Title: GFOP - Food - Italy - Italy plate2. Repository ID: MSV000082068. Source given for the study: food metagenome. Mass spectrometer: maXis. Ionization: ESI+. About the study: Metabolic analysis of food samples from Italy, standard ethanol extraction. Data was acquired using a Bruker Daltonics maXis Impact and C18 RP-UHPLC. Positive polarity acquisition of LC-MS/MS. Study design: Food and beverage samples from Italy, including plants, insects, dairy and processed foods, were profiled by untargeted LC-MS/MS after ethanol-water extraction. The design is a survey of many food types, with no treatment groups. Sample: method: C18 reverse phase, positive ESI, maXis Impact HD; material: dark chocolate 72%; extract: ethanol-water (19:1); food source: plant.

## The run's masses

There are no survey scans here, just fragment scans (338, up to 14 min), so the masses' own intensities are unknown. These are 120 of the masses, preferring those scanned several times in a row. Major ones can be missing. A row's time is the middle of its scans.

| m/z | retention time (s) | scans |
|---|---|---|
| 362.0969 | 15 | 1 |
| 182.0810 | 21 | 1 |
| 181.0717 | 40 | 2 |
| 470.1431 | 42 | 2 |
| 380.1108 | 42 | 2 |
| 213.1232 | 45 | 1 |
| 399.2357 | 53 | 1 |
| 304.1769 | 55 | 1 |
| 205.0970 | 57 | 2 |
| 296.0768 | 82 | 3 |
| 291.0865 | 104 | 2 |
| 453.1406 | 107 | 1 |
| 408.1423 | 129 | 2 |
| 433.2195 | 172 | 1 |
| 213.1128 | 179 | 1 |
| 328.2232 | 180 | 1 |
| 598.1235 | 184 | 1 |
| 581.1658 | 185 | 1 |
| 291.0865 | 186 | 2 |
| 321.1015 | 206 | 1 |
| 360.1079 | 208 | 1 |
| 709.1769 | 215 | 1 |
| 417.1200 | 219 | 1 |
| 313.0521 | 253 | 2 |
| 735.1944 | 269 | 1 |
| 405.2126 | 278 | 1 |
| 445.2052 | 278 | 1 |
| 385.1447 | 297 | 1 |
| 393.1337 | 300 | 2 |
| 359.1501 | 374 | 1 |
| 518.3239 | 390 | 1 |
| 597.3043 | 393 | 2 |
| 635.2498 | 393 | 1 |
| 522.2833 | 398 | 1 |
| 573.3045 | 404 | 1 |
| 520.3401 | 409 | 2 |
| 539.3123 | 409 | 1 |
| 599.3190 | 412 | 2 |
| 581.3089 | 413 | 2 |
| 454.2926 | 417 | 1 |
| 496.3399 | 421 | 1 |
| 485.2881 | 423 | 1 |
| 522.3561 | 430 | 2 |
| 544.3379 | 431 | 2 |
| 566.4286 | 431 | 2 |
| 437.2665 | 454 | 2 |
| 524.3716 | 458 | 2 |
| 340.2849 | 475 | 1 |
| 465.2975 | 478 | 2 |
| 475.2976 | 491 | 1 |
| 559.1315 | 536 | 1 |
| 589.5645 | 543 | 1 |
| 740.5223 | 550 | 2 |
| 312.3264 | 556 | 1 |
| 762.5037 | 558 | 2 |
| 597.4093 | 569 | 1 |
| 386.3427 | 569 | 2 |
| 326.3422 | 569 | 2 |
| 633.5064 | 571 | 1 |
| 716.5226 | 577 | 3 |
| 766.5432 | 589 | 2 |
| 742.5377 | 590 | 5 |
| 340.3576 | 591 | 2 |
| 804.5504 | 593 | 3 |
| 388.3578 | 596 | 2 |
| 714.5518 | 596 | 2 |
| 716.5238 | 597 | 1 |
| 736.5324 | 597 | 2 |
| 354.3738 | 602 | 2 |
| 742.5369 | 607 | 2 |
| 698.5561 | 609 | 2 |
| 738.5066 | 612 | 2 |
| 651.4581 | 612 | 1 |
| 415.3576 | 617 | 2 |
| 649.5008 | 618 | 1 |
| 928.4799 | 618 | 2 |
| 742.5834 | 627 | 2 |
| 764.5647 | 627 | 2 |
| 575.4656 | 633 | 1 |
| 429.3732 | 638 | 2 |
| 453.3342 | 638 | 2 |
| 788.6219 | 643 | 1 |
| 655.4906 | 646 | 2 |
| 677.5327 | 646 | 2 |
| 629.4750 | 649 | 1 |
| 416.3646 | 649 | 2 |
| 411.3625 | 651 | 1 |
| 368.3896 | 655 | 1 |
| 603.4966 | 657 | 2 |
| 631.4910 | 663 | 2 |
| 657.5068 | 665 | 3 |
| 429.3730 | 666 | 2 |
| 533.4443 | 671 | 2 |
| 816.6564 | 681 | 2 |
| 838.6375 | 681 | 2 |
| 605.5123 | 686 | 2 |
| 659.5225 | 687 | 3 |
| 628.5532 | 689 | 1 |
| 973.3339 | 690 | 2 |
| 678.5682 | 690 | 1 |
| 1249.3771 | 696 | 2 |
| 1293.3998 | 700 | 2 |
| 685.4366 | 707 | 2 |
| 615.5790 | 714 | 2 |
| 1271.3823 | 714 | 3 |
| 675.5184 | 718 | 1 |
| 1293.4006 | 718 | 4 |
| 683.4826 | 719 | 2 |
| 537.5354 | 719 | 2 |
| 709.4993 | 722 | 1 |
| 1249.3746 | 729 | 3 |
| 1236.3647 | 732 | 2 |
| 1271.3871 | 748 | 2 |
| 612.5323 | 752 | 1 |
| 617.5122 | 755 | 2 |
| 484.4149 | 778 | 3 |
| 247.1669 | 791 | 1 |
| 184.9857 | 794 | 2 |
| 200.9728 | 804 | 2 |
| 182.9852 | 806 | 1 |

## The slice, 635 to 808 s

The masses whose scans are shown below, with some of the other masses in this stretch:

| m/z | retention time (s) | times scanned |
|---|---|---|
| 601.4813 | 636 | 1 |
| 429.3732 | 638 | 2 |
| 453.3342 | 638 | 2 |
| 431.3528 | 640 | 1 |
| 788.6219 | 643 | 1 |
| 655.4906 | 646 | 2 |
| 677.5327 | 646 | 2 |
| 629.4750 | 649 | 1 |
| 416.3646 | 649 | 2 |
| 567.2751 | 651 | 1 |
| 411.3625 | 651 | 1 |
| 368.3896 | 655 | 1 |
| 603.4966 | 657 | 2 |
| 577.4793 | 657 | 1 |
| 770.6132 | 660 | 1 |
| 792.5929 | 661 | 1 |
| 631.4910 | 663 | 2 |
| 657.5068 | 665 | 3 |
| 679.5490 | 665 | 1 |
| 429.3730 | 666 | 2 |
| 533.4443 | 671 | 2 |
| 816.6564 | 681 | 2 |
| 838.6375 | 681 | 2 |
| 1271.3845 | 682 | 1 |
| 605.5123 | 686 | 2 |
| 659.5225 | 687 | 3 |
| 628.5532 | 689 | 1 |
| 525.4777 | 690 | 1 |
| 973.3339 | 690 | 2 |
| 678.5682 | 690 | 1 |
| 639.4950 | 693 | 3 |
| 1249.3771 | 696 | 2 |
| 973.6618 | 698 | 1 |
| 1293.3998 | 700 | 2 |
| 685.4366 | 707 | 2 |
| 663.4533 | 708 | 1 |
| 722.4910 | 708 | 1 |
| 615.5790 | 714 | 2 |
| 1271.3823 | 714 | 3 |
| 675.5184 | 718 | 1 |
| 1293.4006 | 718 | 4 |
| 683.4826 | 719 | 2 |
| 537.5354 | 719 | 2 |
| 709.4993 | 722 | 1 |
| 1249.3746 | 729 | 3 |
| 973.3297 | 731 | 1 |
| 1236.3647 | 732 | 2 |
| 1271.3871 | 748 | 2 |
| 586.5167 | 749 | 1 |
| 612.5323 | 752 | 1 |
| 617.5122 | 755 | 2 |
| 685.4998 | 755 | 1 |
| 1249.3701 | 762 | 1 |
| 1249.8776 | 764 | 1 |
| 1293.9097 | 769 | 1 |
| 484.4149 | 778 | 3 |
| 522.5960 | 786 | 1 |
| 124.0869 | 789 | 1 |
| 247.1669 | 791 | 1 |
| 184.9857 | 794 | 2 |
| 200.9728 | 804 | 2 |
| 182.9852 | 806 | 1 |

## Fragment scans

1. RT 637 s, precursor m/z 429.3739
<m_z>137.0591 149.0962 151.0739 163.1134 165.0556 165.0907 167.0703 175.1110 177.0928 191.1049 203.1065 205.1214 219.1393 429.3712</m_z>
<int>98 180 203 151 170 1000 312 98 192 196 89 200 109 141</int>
Composition C29H49O2+; not identified further. This scan alone may not settle the call. Confidence 0.94.
Annotated peaks: 429.3712 C29H49O2+ (precursor) | 205.1214 C13H17O2+ | 203.1065 C13H15O2+ | 175.1110 C12H15O+ | 165.0907 C10H13O2+ | 149.0962 C10H13O+ | 137.0591 C8H9O2+

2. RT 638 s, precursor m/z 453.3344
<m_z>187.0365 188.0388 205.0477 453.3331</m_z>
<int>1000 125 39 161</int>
Tentative composition C28H46NaO3+. Confidence 0.58.
Annotated peaks: 453.3331 C28H46NaO3+ (precursor) | 187.0365 C9H8NaO3+
Possible structures for C28H46O3 [M+Na]+ (probability): Cc1c(O)cc2c(c1C=O)OC(C)(CCCC(C)CCCC(C)CCCC(C)C)CC2: 0.11 | Cc1cc(O)c(C=O)c2c1OC(C)(CCCC(C)CCCC(C)CCCC(C)C)CC2: 0.10 | CC(=O)c1c(O)ccc2c1OC(C)(CCCC(C)CCCC(C)CCCC(C)C)CC2: 0.06 | CC(=O)c1cc2c(cc1O)OC(C)(CCCC(C)CCCC(C)CCCC(C)C)CC2: 0.04 | none of these: 0.69

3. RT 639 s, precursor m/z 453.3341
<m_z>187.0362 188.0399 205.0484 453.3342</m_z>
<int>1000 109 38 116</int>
Tentative composition C28H46NaO3+. Confidence 0.58.
Annotated peaks: 453.3342 C28H46NaO3+ (precursor) | 187.0362 C9H8NaO3+
Possible structures for C28H46O3 [M+Na]+ (probability): Cc1c(O)cc2c(c1C=O)OC(C)(CCCC(C)CCCC(C)CCCC(C)C)CC2: 0.11 | Cc1cc(O)c(C=O)c2c1OC(C)(CCCC(C)CCCC(C)CCCC(C)C)CC2: 0.10 | CC(=O)c1c(O)ccc2c1OC(C)(CCCC(C)CCCC(C)CCCC(C)C)CC2: 0.06 | CC(=O)c1cc2c(cc1O)OC(C)(CCCC(C)CCCC(C)CCCC(C)C)CC2: 0.04 | none of these: 0.69

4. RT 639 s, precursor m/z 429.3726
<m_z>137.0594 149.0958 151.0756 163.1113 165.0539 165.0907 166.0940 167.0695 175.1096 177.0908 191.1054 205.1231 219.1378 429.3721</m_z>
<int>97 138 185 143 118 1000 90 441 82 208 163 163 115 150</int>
Tentative composition C29H49O2+. Confidence 0.58.
Annotated peaks: 429.3721 C29H49O2+ (precursor) | 219.1378 C14H19O2+ | 177.0908 C11H13O2+ | 165.0907 C10H13O2+ | 163.1113 C11H15O+ | 151.0756 C9H11O2+ | 149.0958 C10H13O+ | 137.0594 C8H9O2+

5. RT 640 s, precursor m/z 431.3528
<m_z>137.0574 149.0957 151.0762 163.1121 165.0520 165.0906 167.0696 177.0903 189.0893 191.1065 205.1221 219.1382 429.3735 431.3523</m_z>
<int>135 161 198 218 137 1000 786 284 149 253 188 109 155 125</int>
Tentative composition C28H47O3+. This scan alone may not settle the call. Confidence 0.70.
Annotated peaks: 431.3523 C28H47O3+ (precursor) | 219.1382 C14H19O2+ | 205.1221 C13H17O2+ | 191.1065 C12H15O2+ | 177.0903 C11H13O2+ | 167.0696 C9H11O3+ | 165.0906 C10H13O2+ | 163.1121 C11H15O+ | 149.0957 C10H13O+
Possible structures for C28H46O3 [M+H]+ (probability): CC1=C(C)C2=C(CCC(C)(CCCC(C)CCCC(C)CCCC(C)C)O2)C(=O)C1=O: 0.07 | CC(=CCC1=C(O)C(C)=C(C)C(=O)C1=O)CCCC(C)CCCC(C)CCCC(C)C: 0.04 | Cc1c(O)cc2c(c1C)OC(C)(CCCC(C)CCCC(C)CCCC(C)C)CC2=O: 0.03 | none of these: 0.86

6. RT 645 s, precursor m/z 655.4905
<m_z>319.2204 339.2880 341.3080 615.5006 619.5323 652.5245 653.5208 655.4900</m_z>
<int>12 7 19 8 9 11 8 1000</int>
Tentative composition C39H68NaO6+. This scan alone may not settle the call.

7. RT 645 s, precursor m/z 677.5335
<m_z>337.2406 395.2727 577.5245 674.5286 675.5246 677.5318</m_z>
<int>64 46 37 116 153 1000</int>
Reads as inorganic or metal-containing ion. Confidence 0.65.

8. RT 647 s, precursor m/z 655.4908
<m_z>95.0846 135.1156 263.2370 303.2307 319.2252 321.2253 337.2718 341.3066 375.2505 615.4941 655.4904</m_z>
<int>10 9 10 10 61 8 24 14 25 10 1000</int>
Ion C39H68NaO6+, likely [M+Na]+ of C39H68O6; structure open. Confidence 0.72.
Annotated peaks: 655.4904 C39H68NaO6+ (precursor) | 375.2505 C21H36NaO4+ | 303.2307 C20H31O2+ | 263.2370 C18H31O+ | 95.0846 C7H11+

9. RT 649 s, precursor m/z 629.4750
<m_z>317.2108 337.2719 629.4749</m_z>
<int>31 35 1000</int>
Tentative composition C37H66NaO6+. This scan alone may not settle the call. Confidence 0.83.
Annotated peaks: 629.4749 C37H66NaO6+ (precursor) | 317.2108 C20H29O3+

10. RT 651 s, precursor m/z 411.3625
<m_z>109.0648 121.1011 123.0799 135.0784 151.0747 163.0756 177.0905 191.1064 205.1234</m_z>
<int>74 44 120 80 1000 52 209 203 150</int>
Tentative composition C29H47O+. Another ion of the same compound would help confirm this. Much of the strong signal is not assigned to this ion.

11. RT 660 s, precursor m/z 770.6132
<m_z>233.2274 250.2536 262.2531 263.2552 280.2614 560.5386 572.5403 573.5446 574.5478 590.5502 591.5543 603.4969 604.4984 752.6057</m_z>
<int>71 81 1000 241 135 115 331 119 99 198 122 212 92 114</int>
Lipid HexCer 38:2;O3 (C44H83NO9, [M+H]+); chains and positions are not fixed. Confidence 0.99.
Annotated peaks: 752.6057 C44H82NO8+ loss of H2O | 590.5502 C38H72NO3+ | 572.5403 C38H70NO2+ | 560.5386 C37H70NO2+ | 262.2531 C18H32N+ | 250.2536 C17H32N+

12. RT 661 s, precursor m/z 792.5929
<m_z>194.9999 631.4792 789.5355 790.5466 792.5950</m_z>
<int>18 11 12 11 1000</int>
Comes out with scan 11, and together they fit one molecule, C44H83NO9, as [M+H]+ there and [M+Na]+ here. Probably HexCer 38:2;O3, C44H83NO9, as [M+Na]+. Another ion of the same compound would help confirm this. Confidence 0.88.
Annotated peaks: 792.5950 C44H83NNaO9+ (precursor) | 631.4792 C35H67O9+

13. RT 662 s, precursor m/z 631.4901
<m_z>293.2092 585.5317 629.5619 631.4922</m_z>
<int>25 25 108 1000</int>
Composition C37H68NaO6+; not identified further. This scan alone may not settle the call.

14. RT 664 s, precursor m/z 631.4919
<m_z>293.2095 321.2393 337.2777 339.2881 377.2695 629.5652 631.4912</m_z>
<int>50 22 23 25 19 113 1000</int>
Composition C37H68NaO6+; not identified further. This scan alone may not settle the call.

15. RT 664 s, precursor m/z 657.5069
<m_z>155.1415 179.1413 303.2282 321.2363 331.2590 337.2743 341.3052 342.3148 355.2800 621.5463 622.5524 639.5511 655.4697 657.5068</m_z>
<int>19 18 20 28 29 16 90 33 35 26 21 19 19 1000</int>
Tentative composition C39H70NaO6+.
Annotated peaks: 657.5068 C39H70NaO6+ (precursor) | 355.2800 C19H40NaO4+ | 341.3052 C21H41O3+ | 337.2743 C21H37O3+ | 331.2590 C20H36NaO2+ | 303.2282 C18H32NaO2+ | 179.1413 C10H20NaO+

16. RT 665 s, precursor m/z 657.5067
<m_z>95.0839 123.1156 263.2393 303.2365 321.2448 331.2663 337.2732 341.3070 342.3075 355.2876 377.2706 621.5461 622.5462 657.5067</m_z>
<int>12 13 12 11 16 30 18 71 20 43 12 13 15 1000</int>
Composition C39H70NaO6+; not identified further. This scan alone may not settle the call.

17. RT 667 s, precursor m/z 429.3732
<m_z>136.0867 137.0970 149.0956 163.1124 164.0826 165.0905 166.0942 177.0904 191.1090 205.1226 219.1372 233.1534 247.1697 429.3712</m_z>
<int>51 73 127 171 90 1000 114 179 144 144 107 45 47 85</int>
Ion C29H49O2+, likely [M+H]+ of C29H48O2; structure open. Confidence 0.73.
Annotated peaks: 429.3712 C29H49O2+ (precursor) | 247.1697 C16H23O2+ | 233.1534 C15H21O2+ | 219.1372 C14H19O2+ | 205.1226 C13H17O2+ | 177.0904 C11H13O2+ | 165.0905 C10H13O2+ | 163.1124 C11H15O+ | 149.0956 C10H13O+

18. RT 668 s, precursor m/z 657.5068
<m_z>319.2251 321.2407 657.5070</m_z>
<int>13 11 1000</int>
Tentative composition C39H70NaO6+.

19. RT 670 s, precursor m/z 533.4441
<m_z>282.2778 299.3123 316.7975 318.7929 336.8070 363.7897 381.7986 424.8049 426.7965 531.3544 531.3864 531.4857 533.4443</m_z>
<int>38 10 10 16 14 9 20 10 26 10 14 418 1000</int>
Composition C34H58N2NaO+; not identified further. Another ion of the same compound would help confirm this.

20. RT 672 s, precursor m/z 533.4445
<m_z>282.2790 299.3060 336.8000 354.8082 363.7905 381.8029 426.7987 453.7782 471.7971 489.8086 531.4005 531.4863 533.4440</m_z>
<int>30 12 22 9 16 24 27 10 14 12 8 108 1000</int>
Composition C34H58N2NaO+; not identified further. Another ion of the same compound would help confirm this.

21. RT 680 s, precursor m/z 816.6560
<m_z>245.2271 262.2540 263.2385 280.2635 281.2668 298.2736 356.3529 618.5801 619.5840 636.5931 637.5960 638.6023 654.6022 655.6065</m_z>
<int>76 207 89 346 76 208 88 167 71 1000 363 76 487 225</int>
A weak lead: HexCer 40:1;O4, C46H89NO10, [M+H]+. Confidence 0.67.
Annotated peaks: 654.6022 C40H80NO5+ | 636.5931 C40H78NO4+ | 618.5801 C40H76NO3+ | 356.3529 C22H46NO2+ | 298.2736 C18H36NO2+ | 280.2635 C18H34NO+ | 245.2271 C18H29+

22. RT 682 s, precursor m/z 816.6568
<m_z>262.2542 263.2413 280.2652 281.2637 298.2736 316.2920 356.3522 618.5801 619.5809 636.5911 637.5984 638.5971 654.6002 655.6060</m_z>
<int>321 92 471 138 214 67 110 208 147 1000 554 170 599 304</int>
A weak lead: HexCer 40:1;O4, C46H89NO10, [M+H]+. Confidence 0.67.
Annotated peaks: 654.6002 C40H80NO5+ | 636.5911 C40H78NO4+ | 619.5809 C44H75O+ | 618.5801 C40H76NO3+ | 356.3522 C22H46NO2+ | 298.2736 C18H36NO2+

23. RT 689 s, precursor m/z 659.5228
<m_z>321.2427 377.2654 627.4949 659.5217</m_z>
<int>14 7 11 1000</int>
Tentative composition C39H72NaO6+.
Annotated peaks: 659.5217 C39H72NaO6+ (precursor) | 627.4949 C38H68NaO5+ loss of CH4O | 377.2654 C21H38NaO4+ | 321.2427 C20H33O3+

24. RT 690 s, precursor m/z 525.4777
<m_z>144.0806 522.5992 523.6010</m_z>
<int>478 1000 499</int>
Tentatively N-Pentacosanoyltryptamine, CCCCCCCCCCCCCCCCCCCCCCCCC(=O)NCCc1c[nH]c2ccccc12 or a related isomer (C35H60N2O, [M+H]+). Much of the strong signal is not assigned to this ion.

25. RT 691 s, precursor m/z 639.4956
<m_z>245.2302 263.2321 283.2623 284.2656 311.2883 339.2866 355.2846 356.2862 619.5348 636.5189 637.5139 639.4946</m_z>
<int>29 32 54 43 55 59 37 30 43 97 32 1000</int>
Tentative composition C41H67O5+. This scan alone may not settle the call.

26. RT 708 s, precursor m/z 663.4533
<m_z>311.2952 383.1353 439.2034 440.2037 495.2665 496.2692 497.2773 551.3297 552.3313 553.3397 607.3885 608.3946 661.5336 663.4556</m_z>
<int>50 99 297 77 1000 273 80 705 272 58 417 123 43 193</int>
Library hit: Tris(2,4-di-tert-butylphenyl)phosphate; C42H63O4P; [M+H]+; CC(C)(C)c1ccc(OP(=O)(Oc2ccc(C(C)(C)C)cc2C(C)(C)C)Oc2ccc(C(C)(C)C)cc2C(C)(C)C)c(C(C)(C)C)c1.
Annotated peaks: 663.4556 C42H64O4P+ (precursor) | 607.3885 C38H56O4P+ loss of C4H8 | 551.3297 C34H48O4P+ | 495.2665 C30H40O4P+ | 439.2034 C26H32O4P+

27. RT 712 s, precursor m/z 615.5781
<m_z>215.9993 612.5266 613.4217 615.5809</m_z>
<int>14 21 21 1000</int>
Tentative composition C38H76N2NaO2+. Another ion of the same compound would help confirm this.

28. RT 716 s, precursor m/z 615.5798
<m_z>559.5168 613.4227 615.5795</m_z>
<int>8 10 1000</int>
Composition C38H76N2NaO2+; not identified further. Another ion of the same compound would help confirm this.

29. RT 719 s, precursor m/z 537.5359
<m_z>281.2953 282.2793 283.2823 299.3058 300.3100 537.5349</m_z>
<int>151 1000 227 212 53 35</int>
Tentatively N-[2-(hexadecanoylamino)ethyl]hexadecanamide, CCCCCCCCCCCCCCCC(=O)NCCNC(=O)CCCCCCCCCCCCCCC or a related isomer (C34H68N2O2, [M+H]+). Confidence 0.68. Class: Fatty Acyls.
Annotated peaks: 537.5349 C34H69N2O2+ (precursor) | 299.3058 C18H39N2O+ | 282.2793 C18H36NO+ | 281.2953 C18H37N2+

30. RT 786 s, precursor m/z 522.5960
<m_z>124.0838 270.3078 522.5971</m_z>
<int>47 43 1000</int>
Tentative composition C36H76N+. This scan alone may not settle the call.

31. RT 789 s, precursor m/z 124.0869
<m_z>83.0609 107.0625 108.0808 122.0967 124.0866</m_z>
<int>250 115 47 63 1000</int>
Composition C6H10N3+; not identified further. Confidence 1.00.
Annotated peaks: 124.0866 C6H10N3+ (precursor) | 83.0609 C4H7N2+ loss of C2H3N

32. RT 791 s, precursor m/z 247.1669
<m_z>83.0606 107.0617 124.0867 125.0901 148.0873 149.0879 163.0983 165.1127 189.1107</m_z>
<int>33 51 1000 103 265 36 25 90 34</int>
Tentative composition C12H19N6+. Confidence 0.74.
Annotated peaks: 165.1127 C8H13N4+ loss of C4H6N2 | 148.0873 C8H10N3+ loss of C4H9N3 | 124.0867 C6H10N3+

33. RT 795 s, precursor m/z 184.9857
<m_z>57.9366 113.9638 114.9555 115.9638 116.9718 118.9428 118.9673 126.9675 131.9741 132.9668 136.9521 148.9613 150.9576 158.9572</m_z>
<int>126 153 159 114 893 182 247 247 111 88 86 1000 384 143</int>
Reads as inorganic or metal-containing ion. Confidence 0.80.

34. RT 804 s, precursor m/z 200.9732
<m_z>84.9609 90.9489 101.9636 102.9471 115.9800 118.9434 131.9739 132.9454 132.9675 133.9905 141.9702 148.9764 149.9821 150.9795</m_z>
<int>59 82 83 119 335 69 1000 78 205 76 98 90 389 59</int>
Reads as inorganic or metal-containing ion. Confidence 0.80.

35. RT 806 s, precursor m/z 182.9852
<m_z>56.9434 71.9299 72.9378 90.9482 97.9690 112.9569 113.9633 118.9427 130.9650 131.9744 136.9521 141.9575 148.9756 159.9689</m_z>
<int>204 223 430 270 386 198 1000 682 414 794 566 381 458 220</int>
Reads as inorganic or metal-containing ion. Confidence 0.80.

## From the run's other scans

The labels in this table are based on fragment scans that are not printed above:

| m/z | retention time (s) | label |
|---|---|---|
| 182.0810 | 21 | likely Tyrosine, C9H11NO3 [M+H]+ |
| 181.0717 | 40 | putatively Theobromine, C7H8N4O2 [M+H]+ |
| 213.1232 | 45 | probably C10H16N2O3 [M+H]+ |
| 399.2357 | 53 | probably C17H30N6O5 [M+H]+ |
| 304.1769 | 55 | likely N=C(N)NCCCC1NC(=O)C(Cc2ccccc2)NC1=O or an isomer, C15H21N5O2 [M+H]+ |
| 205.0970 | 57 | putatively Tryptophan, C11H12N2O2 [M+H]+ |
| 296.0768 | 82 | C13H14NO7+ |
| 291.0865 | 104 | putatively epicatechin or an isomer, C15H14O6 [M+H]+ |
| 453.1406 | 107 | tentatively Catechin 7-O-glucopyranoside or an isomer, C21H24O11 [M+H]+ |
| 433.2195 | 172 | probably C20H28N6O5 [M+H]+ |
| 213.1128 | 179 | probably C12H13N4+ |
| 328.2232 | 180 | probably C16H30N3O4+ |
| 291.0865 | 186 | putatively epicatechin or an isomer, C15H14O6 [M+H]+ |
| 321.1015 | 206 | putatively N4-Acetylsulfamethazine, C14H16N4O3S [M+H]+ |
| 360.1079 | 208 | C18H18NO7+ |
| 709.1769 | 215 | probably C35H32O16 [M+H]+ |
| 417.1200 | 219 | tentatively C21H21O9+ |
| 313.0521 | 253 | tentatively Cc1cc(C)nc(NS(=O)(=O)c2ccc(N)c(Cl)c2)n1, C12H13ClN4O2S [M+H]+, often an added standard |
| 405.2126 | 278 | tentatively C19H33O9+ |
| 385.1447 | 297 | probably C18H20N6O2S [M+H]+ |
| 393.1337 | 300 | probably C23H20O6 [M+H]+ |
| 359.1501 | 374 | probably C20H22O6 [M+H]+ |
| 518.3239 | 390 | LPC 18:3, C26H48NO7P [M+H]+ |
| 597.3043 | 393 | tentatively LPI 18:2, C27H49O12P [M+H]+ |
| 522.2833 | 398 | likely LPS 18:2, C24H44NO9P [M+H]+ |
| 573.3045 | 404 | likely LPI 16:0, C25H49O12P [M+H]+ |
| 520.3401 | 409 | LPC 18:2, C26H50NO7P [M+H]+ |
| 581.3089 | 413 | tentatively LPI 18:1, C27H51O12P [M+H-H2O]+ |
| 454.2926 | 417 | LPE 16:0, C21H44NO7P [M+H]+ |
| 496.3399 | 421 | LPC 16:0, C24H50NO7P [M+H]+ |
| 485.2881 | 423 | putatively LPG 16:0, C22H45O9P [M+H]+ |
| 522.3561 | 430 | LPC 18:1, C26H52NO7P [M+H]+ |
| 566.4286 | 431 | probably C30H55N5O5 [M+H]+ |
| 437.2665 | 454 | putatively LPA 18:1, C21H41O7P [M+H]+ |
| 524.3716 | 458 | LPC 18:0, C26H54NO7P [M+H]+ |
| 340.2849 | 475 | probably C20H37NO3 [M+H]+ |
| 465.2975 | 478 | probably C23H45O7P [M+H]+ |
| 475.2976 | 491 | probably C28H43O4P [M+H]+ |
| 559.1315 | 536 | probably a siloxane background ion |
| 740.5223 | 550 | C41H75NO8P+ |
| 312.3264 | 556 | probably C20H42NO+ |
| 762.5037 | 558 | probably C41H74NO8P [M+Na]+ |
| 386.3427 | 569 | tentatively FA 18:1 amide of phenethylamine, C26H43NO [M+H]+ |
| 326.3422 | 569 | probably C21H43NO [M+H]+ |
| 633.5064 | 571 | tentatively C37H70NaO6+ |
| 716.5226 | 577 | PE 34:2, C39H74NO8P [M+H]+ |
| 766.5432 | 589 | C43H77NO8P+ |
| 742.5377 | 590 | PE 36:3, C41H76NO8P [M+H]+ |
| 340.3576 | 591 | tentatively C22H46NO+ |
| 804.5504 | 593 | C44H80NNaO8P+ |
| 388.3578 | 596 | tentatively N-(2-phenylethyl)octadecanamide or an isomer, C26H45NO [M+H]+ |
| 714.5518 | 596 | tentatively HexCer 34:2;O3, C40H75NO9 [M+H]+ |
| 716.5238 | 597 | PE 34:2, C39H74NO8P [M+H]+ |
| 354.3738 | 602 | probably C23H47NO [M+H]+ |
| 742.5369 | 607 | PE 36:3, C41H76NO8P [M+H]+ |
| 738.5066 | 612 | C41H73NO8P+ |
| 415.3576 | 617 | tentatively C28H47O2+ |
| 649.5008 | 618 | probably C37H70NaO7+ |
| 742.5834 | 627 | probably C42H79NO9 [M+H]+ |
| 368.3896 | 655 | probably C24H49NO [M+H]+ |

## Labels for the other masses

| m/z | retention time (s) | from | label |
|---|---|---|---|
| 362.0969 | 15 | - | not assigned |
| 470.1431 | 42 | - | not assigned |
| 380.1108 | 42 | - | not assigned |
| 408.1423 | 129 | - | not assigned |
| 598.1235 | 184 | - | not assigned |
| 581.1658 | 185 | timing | probably [2M+H]+ of the molecule that gives 291.0865 (putatively epicatechin or an isomer) |
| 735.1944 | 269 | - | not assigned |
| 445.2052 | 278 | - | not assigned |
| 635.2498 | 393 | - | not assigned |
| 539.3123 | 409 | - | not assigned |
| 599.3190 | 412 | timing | probably [M+H]+ of the molecule that gives 581.3089 (tentatively LPI 18:1) |
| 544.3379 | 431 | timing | probably [M+Na]+ of the molecule that gives 522.3561 (LPC 18:1) |
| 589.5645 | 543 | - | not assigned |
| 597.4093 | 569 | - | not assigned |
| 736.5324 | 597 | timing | probably [M+Na]+ of the molecule that gives 714.5518 (tentatively HexCer 34:2;O3) |
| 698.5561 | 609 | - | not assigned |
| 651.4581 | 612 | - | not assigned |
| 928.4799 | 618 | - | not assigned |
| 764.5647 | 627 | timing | probably [M+Na]+ of the molecule that gives 742.5834 (C42H79NO9) |
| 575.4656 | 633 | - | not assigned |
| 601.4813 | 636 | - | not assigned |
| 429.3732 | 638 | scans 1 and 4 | probably C29H49O2+ |
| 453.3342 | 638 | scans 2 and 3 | tentatively C28H46NaO3+ |
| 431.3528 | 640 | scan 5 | tentatively C28H47O3+ |
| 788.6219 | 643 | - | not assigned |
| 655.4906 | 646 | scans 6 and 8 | probably C39H68O6 [M+Na]+ |
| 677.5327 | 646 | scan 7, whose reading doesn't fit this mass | not assigned |
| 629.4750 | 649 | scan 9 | tentatively C37H66NaO6+ |
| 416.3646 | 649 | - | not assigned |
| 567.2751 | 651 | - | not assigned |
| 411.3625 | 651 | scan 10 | tentatively C29H47O+ (the spectrum may be mixed) |
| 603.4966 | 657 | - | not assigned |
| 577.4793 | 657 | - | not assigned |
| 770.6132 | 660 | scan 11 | HexCer 38:2;O3, C44H83NO9 [M+H]+ |
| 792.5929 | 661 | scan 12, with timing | probably [M+Na]+ of the molecule that gives 770.6132 (HexCer 38:2;O3) |
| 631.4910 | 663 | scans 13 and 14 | probably C37H68NaO6+ |
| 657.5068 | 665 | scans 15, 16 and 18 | tentatively C39H70NaO6+ |
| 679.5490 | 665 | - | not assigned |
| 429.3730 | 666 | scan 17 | probably C29H48O2 [M+H]+ |
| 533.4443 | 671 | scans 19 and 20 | probably C34H58N2NaO+ |
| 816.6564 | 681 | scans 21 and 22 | tentatively HexCer 40:1;O4, C46H89NO10 [M+H]+ |
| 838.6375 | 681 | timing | probably [M+Na]+ of the molecule that gives 816.6564 (tentatively HexCer 40:1;O4) |
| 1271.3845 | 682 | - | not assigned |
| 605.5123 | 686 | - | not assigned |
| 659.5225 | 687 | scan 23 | tentatively C39H72NaO6+ |
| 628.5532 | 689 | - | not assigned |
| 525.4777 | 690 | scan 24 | tentatively N-Pentacosanoyltryptamine or an isomer, C35H60N2O [M+H]+ (the spectrum may be mixed) |
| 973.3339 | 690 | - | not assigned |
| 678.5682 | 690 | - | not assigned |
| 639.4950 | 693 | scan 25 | tentatively C41H67O5+ |
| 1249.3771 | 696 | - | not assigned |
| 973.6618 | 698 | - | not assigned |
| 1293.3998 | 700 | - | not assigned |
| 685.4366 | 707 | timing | probably [M+Na]+ of the molecule that gives 663.4533 (putatively Tris(2,4-di-tert-butylphenyl)phosphate), usually a lab contaminant |
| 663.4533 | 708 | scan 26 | putatively Tris(2,4-di-tert-butylphenyl)phosphate, C42H63O4P [M+H]+, usually a lab contaminant |
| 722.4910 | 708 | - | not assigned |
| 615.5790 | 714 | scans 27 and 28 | tentatively C38H76N2NaO2+ |
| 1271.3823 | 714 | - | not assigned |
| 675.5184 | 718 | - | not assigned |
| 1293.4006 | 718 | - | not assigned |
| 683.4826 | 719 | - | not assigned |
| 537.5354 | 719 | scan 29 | tentatively N-[2-(hexadecanoylamino)ethyl]hexadecanamide or an isomer, C34H68N2O2 [M+H]+, usually a lab contaminant |
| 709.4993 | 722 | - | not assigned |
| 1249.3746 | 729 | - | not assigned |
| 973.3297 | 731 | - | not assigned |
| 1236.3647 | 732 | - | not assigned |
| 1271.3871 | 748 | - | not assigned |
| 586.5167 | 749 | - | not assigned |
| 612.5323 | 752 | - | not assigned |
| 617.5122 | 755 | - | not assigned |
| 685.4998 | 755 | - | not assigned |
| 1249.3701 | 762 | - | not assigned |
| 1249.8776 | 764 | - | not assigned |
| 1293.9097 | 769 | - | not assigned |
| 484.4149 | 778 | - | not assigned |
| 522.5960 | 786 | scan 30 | tentatively C36H76N+ |
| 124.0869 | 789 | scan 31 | C6H10N3+ |
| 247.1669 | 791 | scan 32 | tentatively C12H19N6+ |
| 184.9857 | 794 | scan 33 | probably an inorganic or metal-containing ion |
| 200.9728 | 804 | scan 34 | probably an inorganic or metal-containing ion |
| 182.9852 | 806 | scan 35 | probably an inorganic or metal-containing ion |

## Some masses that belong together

- At 186 s, 2 masses probably come from one molecule, putatively epicatechin or an isomer (C15H14O6): 291.0865 [M+H]+ and 581.1658 [2M+H]+.
- At 413 s, 2 masses probably come from one molecule, tentatively LPI 18:1 (C27H51O12P): 581.3089 [M+H-H2O]+ and 599.3190 [M+H]+.
- At 430 s, 2 masses probably come from one molecule, LPC 18:1 (C26H52NO7P): 522.3561 [M+H]+ and 544.3379 [M+Na]+.
- At 596 s, 2 masses probably come from one molecule, tentatively HexCer 34:2;O3 (C40H75NO9): 714.5518 [M+H]+ and 736.5324 [M+Na]+.
- At 627 s, 2 masses probably come from one molecule, C42H79NO9: 742.5834 [M+H]+ and 764.5647 [M+Na]+.
- At 660 s, 2 masses probably come from one molecule, HexCer 38:2;O3 (C44H83NO9): 770.6132 [M+H]+ and 792.5929 [M+Na]+.
- At 681 s, 2 masses probably come from one molecule, tentatively HexCer 40:1;O4 (C46H89NO10): 816.6564 [M+H]+ and 838.6375 [M+Na]+.
- At 708 s, 2 masses probably come from one molecule, putatively Tris(2,4-di-tert-butylphenyl)phosphate (C42H63O4P), usually a lab contaminant: 663.4533 [M+H]+ and 685.4366 [M+Na]+.